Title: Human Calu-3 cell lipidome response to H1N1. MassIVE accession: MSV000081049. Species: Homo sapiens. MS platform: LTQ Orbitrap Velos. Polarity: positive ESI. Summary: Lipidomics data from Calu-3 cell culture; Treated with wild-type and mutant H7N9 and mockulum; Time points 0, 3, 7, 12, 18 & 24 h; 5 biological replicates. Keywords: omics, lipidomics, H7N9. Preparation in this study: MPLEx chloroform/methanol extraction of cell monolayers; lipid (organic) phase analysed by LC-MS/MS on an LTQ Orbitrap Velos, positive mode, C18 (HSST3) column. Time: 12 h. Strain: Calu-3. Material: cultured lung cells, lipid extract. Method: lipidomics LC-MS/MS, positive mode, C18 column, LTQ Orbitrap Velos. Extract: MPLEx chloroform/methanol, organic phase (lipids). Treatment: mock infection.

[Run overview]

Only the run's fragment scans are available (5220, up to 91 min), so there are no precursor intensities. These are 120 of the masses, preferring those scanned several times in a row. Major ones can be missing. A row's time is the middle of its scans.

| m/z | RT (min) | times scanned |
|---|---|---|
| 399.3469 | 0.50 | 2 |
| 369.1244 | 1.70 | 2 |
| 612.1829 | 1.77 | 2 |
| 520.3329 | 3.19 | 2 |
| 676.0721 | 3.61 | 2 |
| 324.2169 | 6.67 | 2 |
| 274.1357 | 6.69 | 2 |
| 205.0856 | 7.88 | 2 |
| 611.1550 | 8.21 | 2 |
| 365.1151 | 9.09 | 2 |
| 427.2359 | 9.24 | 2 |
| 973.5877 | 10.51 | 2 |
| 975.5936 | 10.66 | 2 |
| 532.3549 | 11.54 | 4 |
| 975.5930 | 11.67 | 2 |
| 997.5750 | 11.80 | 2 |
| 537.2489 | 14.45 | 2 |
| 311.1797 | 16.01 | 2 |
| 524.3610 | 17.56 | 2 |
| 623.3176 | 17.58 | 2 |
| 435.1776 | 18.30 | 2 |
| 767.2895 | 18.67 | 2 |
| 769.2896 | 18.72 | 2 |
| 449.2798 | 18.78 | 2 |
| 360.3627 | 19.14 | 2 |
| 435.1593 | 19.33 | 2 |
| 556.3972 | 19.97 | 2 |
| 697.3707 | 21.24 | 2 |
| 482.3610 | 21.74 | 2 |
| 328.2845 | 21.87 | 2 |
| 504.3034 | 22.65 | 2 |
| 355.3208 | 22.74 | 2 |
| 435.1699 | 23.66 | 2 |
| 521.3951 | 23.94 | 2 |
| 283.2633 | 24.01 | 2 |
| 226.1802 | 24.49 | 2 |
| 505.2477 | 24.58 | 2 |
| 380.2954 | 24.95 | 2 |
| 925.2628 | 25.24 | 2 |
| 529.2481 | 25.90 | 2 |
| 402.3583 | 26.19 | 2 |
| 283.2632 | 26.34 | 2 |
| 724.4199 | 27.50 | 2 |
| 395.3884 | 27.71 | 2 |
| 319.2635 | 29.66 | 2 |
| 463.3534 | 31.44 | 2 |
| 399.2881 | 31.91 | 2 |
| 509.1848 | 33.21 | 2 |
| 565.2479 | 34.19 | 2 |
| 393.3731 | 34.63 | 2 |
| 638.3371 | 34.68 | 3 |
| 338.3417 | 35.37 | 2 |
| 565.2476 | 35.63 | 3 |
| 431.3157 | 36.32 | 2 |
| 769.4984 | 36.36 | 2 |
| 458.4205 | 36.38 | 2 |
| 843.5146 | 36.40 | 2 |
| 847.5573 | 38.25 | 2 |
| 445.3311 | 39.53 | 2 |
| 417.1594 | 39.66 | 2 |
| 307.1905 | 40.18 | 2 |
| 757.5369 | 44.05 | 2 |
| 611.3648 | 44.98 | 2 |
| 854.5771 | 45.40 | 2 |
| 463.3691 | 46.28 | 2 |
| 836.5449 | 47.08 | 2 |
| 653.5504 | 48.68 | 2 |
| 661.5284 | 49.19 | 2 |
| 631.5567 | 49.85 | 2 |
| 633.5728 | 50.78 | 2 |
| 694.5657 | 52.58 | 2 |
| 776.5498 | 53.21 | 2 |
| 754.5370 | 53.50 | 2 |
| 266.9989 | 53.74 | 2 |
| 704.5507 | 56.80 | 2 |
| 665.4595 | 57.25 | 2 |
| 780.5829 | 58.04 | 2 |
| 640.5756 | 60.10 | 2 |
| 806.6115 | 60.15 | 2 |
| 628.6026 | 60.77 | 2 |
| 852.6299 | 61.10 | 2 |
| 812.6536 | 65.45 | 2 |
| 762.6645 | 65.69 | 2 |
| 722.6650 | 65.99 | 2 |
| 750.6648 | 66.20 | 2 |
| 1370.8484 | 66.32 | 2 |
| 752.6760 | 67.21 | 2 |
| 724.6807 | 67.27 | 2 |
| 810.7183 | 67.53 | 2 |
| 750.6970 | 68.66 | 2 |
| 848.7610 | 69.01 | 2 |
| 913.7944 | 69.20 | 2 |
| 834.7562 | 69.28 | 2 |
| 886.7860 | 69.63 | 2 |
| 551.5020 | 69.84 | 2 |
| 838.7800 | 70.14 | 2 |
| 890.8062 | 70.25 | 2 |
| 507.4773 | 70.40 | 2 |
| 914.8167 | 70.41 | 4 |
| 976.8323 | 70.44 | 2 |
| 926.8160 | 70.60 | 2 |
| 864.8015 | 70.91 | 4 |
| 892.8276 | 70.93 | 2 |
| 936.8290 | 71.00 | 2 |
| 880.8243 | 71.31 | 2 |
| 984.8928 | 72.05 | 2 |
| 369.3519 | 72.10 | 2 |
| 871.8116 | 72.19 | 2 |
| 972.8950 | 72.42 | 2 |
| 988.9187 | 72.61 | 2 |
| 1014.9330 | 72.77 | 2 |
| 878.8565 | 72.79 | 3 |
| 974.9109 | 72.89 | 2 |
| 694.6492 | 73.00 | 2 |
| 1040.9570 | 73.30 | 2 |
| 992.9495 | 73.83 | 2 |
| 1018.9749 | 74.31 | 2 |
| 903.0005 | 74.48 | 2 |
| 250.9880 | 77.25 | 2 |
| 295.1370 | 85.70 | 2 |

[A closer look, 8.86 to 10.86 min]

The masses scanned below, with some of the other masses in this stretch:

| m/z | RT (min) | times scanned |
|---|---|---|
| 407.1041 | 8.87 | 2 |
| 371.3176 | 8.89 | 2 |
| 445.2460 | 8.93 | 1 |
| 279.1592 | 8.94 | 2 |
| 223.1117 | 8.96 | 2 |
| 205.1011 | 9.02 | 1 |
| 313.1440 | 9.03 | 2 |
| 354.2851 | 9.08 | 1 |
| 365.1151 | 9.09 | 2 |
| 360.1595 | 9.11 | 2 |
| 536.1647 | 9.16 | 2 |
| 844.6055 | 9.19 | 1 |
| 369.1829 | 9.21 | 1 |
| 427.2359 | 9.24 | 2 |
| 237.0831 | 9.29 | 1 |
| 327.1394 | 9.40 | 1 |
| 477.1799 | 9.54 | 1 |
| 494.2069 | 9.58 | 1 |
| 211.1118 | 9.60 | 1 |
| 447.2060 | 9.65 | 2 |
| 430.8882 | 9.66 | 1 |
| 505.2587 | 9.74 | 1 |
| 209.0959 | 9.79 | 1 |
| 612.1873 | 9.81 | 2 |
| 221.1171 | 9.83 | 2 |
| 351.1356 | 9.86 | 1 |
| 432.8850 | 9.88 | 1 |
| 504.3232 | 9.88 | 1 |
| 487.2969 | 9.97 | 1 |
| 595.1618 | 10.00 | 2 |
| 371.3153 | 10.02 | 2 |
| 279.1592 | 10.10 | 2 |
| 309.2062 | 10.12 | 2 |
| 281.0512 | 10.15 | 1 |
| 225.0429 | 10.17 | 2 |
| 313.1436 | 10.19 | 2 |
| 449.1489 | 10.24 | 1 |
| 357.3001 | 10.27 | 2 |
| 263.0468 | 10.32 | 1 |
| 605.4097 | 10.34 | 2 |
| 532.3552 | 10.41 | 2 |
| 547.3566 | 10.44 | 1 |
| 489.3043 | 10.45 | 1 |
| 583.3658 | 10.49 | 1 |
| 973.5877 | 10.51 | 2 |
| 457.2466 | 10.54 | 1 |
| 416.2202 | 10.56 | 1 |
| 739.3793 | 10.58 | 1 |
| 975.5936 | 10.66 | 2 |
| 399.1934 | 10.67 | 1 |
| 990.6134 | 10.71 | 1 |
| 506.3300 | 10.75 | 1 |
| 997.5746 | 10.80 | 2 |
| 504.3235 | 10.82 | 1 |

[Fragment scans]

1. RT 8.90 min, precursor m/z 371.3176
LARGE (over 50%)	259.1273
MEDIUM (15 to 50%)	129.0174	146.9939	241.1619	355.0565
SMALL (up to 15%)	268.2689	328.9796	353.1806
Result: Ion formula C22H43O4+; adduct and structure open. This scan alone may not settle the call. Some main peaks are unassigned, so the spectrum may be mixed.

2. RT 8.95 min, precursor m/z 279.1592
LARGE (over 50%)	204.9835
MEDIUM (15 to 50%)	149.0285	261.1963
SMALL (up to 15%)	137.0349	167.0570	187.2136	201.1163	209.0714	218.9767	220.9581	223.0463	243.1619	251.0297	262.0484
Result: Ion formula C16H23O4+; adduct and structure open. This scan alone may not settle the call. Some main peaks are unassigned, so the spectrum may be mixed.

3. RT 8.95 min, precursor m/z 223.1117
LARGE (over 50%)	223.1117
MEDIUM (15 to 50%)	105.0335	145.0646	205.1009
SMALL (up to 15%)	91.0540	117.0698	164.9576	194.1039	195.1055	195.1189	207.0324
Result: C16H15O+; most likely C16H14O as [M+H]+. No structure assigned. (p = 0.92).
Annotated peaks:
- 105.0335 C7H5O+
- 117.0698 C9H9+
- 145.0646 C10H9O+ (loss of C6H6)
- 205.1009 C16H13+ (loss of H2O)
- 223.1117 precursor
Candidates for C16H14O [M+H]+, with the chance of each:
- Dypnone, CC(=CC(=O)c1ccccc1)c1ccccc1 27%
- 2-methyl-1,3-diphenylprop-2-en-1-one, CC(=Cc1ccccc1)C(=O)c1ccccc1 4%
- none of these 69%

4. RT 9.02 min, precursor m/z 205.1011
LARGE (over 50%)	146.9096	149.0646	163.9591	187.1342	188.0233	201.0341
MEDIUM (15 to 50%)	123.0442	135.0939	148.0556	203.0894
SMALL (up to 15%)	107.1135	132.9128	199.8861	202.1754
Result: Ion formula C16H13+; adduct and structure open. Another ion of the same compound would help confirm this. Some main peaks are unassigned, so the spectrum may be mixed.

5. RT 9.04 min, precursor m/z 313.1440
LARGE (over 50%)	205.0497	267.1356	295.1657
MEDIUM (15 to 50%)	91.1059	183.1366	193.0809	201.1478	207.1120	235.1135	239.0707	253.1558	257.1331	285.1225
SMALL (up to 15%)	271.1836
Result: Ion formula probably C19H21O4+.

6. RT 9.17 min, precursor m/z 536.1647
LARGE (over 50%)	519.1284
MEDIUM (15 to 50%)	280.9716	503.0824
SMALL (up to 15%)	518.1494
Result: Likely siloxane background ion. This scan alone may not settle the call. (p = 0.93)

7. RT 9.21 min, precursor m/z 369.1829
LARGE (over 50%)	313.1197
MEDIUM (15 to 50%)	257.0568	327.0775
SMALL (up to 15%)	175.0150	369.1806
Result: Mass differences fit C4H8 to 313.1197. Formula candidates: C19H30O5P+, score 0.63. If right, neutral C19H29O5P, [M+H]+. If C19H30O5P+: assigned product ions: 313.1197 C15H22O5P+, 257.0568 C11H14O5P+, 175.0150 C6H8O4P+. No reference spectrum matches.

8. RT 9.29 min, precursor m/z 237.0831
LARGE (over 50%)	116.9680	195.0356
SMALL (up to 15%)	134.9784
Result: Likely inorganic or metal-containing ion. (p = 0.93)

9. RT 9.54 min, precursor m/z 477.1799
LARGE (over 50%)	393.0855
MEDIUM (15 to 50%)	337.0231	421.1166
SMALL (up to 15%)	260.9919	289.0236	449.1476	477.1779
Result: Ion formula probably C21H35O8P2+. This scan alone may not settle the call. (p = 0.73).
Annotated peaks:
- 260.9919 C5H11O8P2+
- 337.0231 C11H15O8P2+
- 393.0855 C15H23O8P2+ (loss of C6H12)
- 421.1166 C17H27O8P2+ (loss of C4H8)
- 449.1476 C19H31O8P2+ (loss of C2H4)
- 477.1779 precursor
Candidates for C21H34O8P2 [M+H]+, with the chance of each:
- CCOP1(=O)OCC2(CO1)COP(=O)(Oc1ccc(C(C)(C)C)cc1C(C)(C)C)OC2 (in silico) 7%
- CCOP1(=O)OCC2(CO1)COP(=O)(Oc1c(C(C)(C)C)cccc1C(C)(C)C)OC2 (in silico) 3%
- none of these 90%

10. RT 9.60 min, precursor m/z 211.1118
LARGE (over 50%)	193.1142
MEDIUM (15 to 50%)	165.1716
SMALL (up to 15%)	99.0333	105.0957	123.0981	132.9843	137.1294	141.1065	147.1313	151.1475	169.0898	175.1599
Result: Ion formula C15H15O+; adduct and structure open. This scan alone may not settle the call. Some main peaks are unassigned, so the spectrum may be mixed.

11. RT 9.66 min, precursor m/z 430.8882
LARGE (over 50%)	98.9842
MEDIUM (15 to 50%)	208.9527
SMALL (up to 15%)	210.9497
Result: Likely inorganic or metal-containing ion. (p = 0.80)

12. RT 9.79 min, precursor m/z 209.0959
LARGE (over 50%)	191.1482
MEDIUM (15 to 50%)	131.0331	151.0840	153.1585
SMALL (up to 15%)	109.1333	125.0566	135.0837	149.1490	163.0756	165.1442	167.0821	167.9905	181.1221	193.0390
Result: Ion formula C15H13O+; adduct and structure open. This scan alone may not settle the call. Some main peaks are unassigned, so the spectrum may be mixed.

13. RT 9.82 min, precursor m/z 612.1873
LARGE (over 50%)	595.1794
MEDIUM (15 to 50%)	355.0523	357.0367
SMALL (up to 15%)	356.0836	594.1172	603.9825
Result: Likely siloxane background ion. This scan alone may not settle the call. (p = 0.93)

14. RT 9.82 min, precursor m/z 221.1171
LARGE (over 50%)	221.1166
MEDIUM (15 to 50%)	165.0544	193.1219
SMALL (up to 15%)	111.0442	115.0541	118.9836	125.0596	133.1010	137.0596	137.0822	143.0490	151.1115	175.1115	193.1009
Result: Ion formula C13H17O3+; adduct and structure open. (p = 1.00).
Annotated peaks:
- 111.0442 C6H7O2+
- 115.0541 C9H7+
- 125.0596 C7H9O2+ (loss of C6H8O)
- 133.1010 C10H13+ (loss of C3H4O3)
- 137.0596 C8H9O2+ (loss of C5H8O)
- 143.0490 C10H7O+
- 151.1115 C10H15O+ (loss of C3H2O2)
- 165.0544 C9H9O3+ (loss of C4H8)
- 175.1115 C12H15O+ (loss of CH2O2)
- 193.1219 C12H17O2+ (loss of CO)
- 221.1166 precursor

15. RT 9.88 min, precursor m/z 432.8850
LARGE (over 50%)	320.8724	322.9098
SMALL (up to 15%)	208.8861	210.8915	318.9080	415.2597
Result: Likely inorganic or metal-containing ion. This scan alone may not settle the call. (p = 0.78)

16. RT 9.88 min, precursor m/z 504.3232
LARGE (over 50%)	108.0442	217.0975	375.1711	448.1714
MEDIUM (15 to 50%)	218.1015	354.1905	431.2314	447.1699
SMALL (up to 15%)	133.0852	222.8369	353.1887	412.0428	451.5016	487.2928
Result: Ion formula probably C29H47NO4P+.

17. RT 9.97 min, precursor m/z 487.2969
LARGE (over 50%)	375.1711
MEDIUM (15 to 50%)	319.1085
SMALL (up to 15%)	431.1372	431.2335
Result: C29H44O4P+; most likely C29H43O4P as [M+H]+. No structure assigned. (p = 0.93). Likely class: Organic phosphoric acids and derivatives.
Annotated peaks:
- 319.1085 C17H20O4P+
- 375.1711 C21H28O4P+
- 431.2335 C25H36O4P+ (loss of C4H8)
Candidates for C29H43O4P [M+H]+, with the chance of each:
- CC(C)(C)c1cc2c(c(C(C)(C)C)c1)OP(=O)(O)Oc1c(cc(C(C)(C)C)cc1C(C)(C)C)C2 33%
- CC(C)(C)c1ccc2c(C(C)(C)C)c1Cc1c(C(C)(C)C)ccc(c1C(C)(C)C)OP(=O)(O)O2 4%
- COP1(=O)Oc2c(cc(C(C)(C)C)cc2C(C)(C)C)-c2cc(C(C)(C)C)cc(C(C)(C)C)c2O1 4%
- CC(C)(C)c1cc2c(c(C(C)(C)C)c1)Cc1c(cc(C(C)(C)C)cc1C(C)(C)C)OP(=O)(O)O2 4%
- none of these 55%

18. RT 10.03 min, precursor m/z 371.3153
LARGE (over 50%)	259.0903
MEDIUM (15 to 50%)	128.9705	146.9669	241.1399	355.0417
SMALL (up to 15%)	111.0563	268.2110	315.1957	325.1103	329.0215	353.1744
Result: Ion formula C22H43O4+; adduct and structure open. This scan alone may not settle the call. Some main peaks are unassigned, so the spectrum may be mixed.

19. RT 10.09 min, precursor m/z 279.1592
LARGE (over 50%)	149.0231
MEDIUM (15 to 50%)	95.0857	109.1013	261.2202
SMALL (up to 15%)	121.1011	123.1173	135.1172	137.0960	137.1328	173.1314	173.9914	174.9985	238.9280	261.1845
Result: C16H23O4+; most likely C16H22O4 as [M+H]+. No structure assigned. (p = 0.93). Likely class: Benzene and substituted derivatives.
Annotated peaks:
- 95.0857 C7H11+
- 109.1013 C8H13+
- 121.1011 C9H13+
- 123.1173 C9H15+
- 135.1172 C10H15+
- 137.0960 C9H13O+
- 137.1328 C10H17+
- 149.0231 C8H5O3+
- 173.1314 C13H17+

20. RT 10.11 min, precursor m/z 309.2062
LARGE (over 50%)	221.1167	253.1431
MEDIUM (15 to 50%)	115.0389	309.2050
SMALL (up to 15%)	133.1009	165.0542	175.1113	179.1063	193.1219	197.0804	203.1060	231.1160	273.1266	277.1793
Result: C18H29O4+; most likely C18H28O4 as [M+H]+. No structure assigned. (p = 0.94).
Annotated peaks:
- 115.0389 C5H7O3+
- 165.0542 C9H9O3+
- 175.1113 C12H15O+
- 193.1219 C12H17O2+
- 197.0804 C10H13O4+
- 221.1167 C13H17O3+ (loss of C5H12O)
- 253.1431 C14H21O4+ (loss of C4H8)
- 277.1793 C17H25O3+ (loss of CH4O)
- 309.2050 precursor

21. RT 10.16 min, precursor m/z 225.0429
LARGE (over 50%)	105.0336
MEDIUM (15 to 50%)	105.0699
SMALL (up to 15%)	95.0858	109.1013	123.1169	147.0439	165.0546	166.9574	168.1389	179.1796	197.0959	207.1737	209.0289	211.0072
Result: Small ions: 105.0699 C8H9+. Formula candidates: C10H10ClN2O2+, score 0.08. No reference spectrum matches.

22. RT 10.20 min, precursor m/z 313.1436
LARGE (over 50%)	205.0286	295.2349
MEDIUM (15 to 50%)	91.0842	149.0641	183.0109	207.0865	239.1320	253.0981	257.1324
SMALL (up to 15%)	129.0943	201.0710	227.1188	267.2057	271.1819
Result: Ion formula C19H21O4+; adduct and structure open. This scan alone may not settle the call. Some main peaks are unassigned, so the spectrum may be mixed.

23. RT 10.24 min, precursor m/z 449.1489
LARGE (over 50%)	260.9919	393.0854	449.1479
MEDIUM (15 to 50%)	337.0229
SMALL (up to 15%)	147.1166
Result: Mass differences fit C4H8 to 393.0854. Small ions: 147.1166 C11H15+. Formula candidates: C19H31O8P2+, score 0.38; C24H27NaO5P+, score 0.15. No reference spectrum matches.

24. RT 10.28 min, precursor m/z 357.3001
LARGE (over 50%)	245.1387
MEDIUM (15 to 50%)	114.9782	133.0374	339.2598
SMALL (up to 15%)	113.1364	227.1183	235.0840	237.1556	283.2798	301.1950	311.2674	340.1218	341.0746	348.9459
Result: Ion formula C21H41O4+; adduct and structure open. This scan alone may not settle the call. Some main peaks are unassigned, so the spectrum may be mixed.

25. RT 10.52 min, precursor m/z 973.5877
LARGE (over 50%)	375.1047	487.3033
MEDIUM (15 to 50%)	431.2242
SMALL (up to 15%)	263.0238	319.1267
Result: Ion formula probably C58H87O8P2+. This scan alone may not settle the call.

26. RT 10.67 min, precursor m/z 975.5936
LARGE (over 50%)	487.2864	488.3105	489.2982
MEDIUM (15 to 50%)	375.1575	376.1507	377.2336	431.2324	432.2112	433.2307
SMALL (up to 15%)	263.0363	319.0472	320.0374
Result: Ion formula probably C58H87O8P2+. The selected precursor is its M+2 isotope peak. (p = 0.63)

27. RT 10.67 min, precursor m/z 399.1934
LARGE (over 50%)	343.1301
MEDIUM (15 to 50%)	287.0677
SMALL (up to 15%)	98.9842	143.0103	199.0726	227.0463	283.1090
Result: Mass differences fit C4H8 to 343.1301. Formula candidates: C20H32O6P+, score 0.54. If right, neutral C20H31O6P, [M+H]+. If C20H32O6P+: fragments: 343.1301 C16H24O6P+, 287.0677 C12H16O6P+, 283.1090 C14H20O4P+, 199.0726 C6H16O5P+. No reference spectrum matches.

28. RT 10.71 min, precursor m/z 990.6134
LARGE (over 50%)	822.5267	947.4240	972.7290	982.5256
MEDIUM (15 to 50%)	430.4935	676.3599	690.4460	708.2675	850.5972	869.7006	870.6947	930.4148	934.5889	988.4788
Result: Ion formula probably C58H90NO8P2+. Another ion of the same compound would help confirm this.

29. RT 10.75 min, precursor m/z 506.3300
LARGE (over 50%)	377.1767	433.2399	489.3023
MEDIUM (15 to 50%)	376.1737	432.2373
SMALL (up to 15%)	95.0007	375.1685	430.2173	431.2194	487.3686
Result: Mass differences fit NH3 to 489.3023. Formula candidates: C29H48NO4S+, score 0.56. If C29H48NO4S+: fragments: 489.3023 C29H45O4S+, 433.2399 C25H37O4S+, 377.1767 C21H29O4S+. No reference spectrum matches.

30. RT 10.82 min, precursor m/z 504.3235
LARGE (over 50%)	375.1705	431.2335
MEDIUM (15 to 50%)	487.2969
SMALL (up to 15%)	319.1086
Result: Ion formula probably C29H47NO4P+. (p = 0.59).
Annotated peaks:
- 319.1086 C17H20O4P+
- 375.1705 C21H28O4P+
- 431.2335 C25H36O4P+ (loss of C4H11N)
- 487.2969 C29H44O4P+ (loss of NH3)
Candidates for C29H43O4P [M+NH4]+, with the chance of each:
- CC(C)(C)c1cc2c(c(C(C)(C)C)c1)OP(=O)(O)Oc1c(cc(C(C)(C)C)cc1C(C)(C)C)C2 29%
- none of these 71%

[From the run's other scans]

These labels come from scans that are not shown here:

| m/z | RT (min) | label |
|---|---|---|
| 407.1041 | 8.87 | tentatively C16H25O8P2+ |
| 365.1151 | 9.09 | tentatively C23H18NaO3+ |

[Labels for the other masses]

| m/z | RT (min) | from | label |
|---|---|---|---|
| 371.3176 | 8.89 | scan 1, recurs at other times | probably C22H43O4+ (the spectrum may be mixed) (perhaps background, or a peak's tail) |
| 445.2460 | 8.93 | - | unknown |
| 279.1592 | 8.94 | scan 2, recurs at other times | probably C16H23O4+ (the spectrum may be mixed) (perhaps background, or a peak's tail) |
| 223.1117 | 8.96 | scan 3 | probably C16H14O [M+H]+ |
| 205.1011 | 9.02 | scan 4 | probably C16H13+ (the spectrum may be mixed) |
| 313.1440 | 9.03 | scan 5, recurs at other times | tentatively C19H21O4+ (perhaps background, or a peak's tail) |
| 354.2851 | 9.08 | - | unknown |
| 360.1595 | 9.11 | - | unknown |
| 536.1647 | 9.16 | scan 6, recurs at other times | probably a siloxane background ion (perhaps background, or a peak's tail) |
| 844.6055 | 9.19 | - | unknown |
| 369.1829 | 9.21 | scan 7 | unknown |
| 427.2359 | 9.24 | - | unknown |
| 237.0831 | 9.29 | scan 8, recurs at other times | probably an inorganic or metal-containing ion (perhaps background, or a peak's tail) |
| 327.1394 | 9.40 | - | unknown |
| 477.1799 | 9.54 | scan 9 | tentatively C21H35O8P2+ |
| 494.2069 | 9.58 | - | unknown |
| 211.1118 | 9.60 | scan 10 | probably C15H15O+ (the spectrum may be mixed) |
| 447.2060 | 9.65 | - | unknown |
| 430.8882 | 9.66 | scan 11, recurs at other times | probably an inorganic or metal-containing ion (perhaps background, or a peak's tail) |
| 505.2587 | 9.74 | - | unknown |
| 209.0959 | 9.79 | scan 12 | probably C15H13O+ (the spectrum may be mixed) |
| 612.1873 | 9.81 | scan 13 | probably a siloxane background ion |
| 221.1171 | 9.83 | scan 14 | C13H17O3+ |
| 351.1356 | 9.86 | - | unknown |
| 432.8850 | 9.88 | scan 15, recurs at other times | probably an inorganic or metal-containing ion (perhaps background, or a peak's tail) |
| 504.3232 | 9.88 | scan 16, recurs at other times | tentatively C29H47NO4P+ (perhaps background, or a peak's tail) |
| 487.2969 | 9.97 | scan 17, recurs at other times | probably C29H43O4P [M+H]+ (perhaps background, or a peak's tail) |
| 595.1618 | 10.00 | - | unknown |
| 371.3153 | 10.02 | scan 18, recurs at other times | probably C22H43O4+ (the spectrum may be mixed) (perhaps background, or a peak's tail) |
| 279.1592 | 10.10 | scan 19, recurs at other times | probably C16H22O4 [M+H]+ (perhaps background, or a peak's tail) |
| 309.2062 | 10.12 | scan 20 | probably C18H28O4 [M+H]+ |
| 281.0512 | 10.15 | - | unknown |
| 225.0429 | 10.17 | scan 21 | unknown |
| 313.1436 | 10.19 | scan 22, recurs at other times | probably C19H21O4+ (the spectrum may be mixed) (perhaps background, or a peak's tail) |
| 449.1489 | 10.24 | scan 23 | unknown |
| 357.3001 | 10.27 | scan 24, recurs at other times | probably C21H41O4+ (the spectrum may be mixed) (perhaps background, or a peak's tail) |
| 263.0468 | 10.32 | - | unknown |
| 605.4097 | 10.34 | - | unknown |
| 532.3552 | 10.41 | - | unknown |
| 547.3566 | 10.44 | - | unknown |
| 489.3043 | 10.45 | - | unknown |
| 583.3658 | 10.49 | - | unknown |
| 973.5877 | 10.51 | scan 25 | tentatively C58H87O8P2+ |
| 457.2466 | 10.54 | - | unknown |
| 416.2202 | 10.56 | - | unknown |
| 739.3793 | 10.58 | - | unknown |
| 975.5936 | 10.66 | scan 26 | perhaps an isotope peak of C58H87O8P2+ |
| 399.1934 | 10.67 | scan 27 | unknown |
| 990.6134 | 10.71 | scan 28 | tentatively C58H90NO8P2+ |
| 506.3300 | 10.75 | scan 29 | unknown |
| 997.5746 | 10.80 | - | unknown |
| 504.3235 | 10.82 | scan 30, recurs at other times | tentatively C29H47NO4P+ (perhaps background, or a peak's tail) |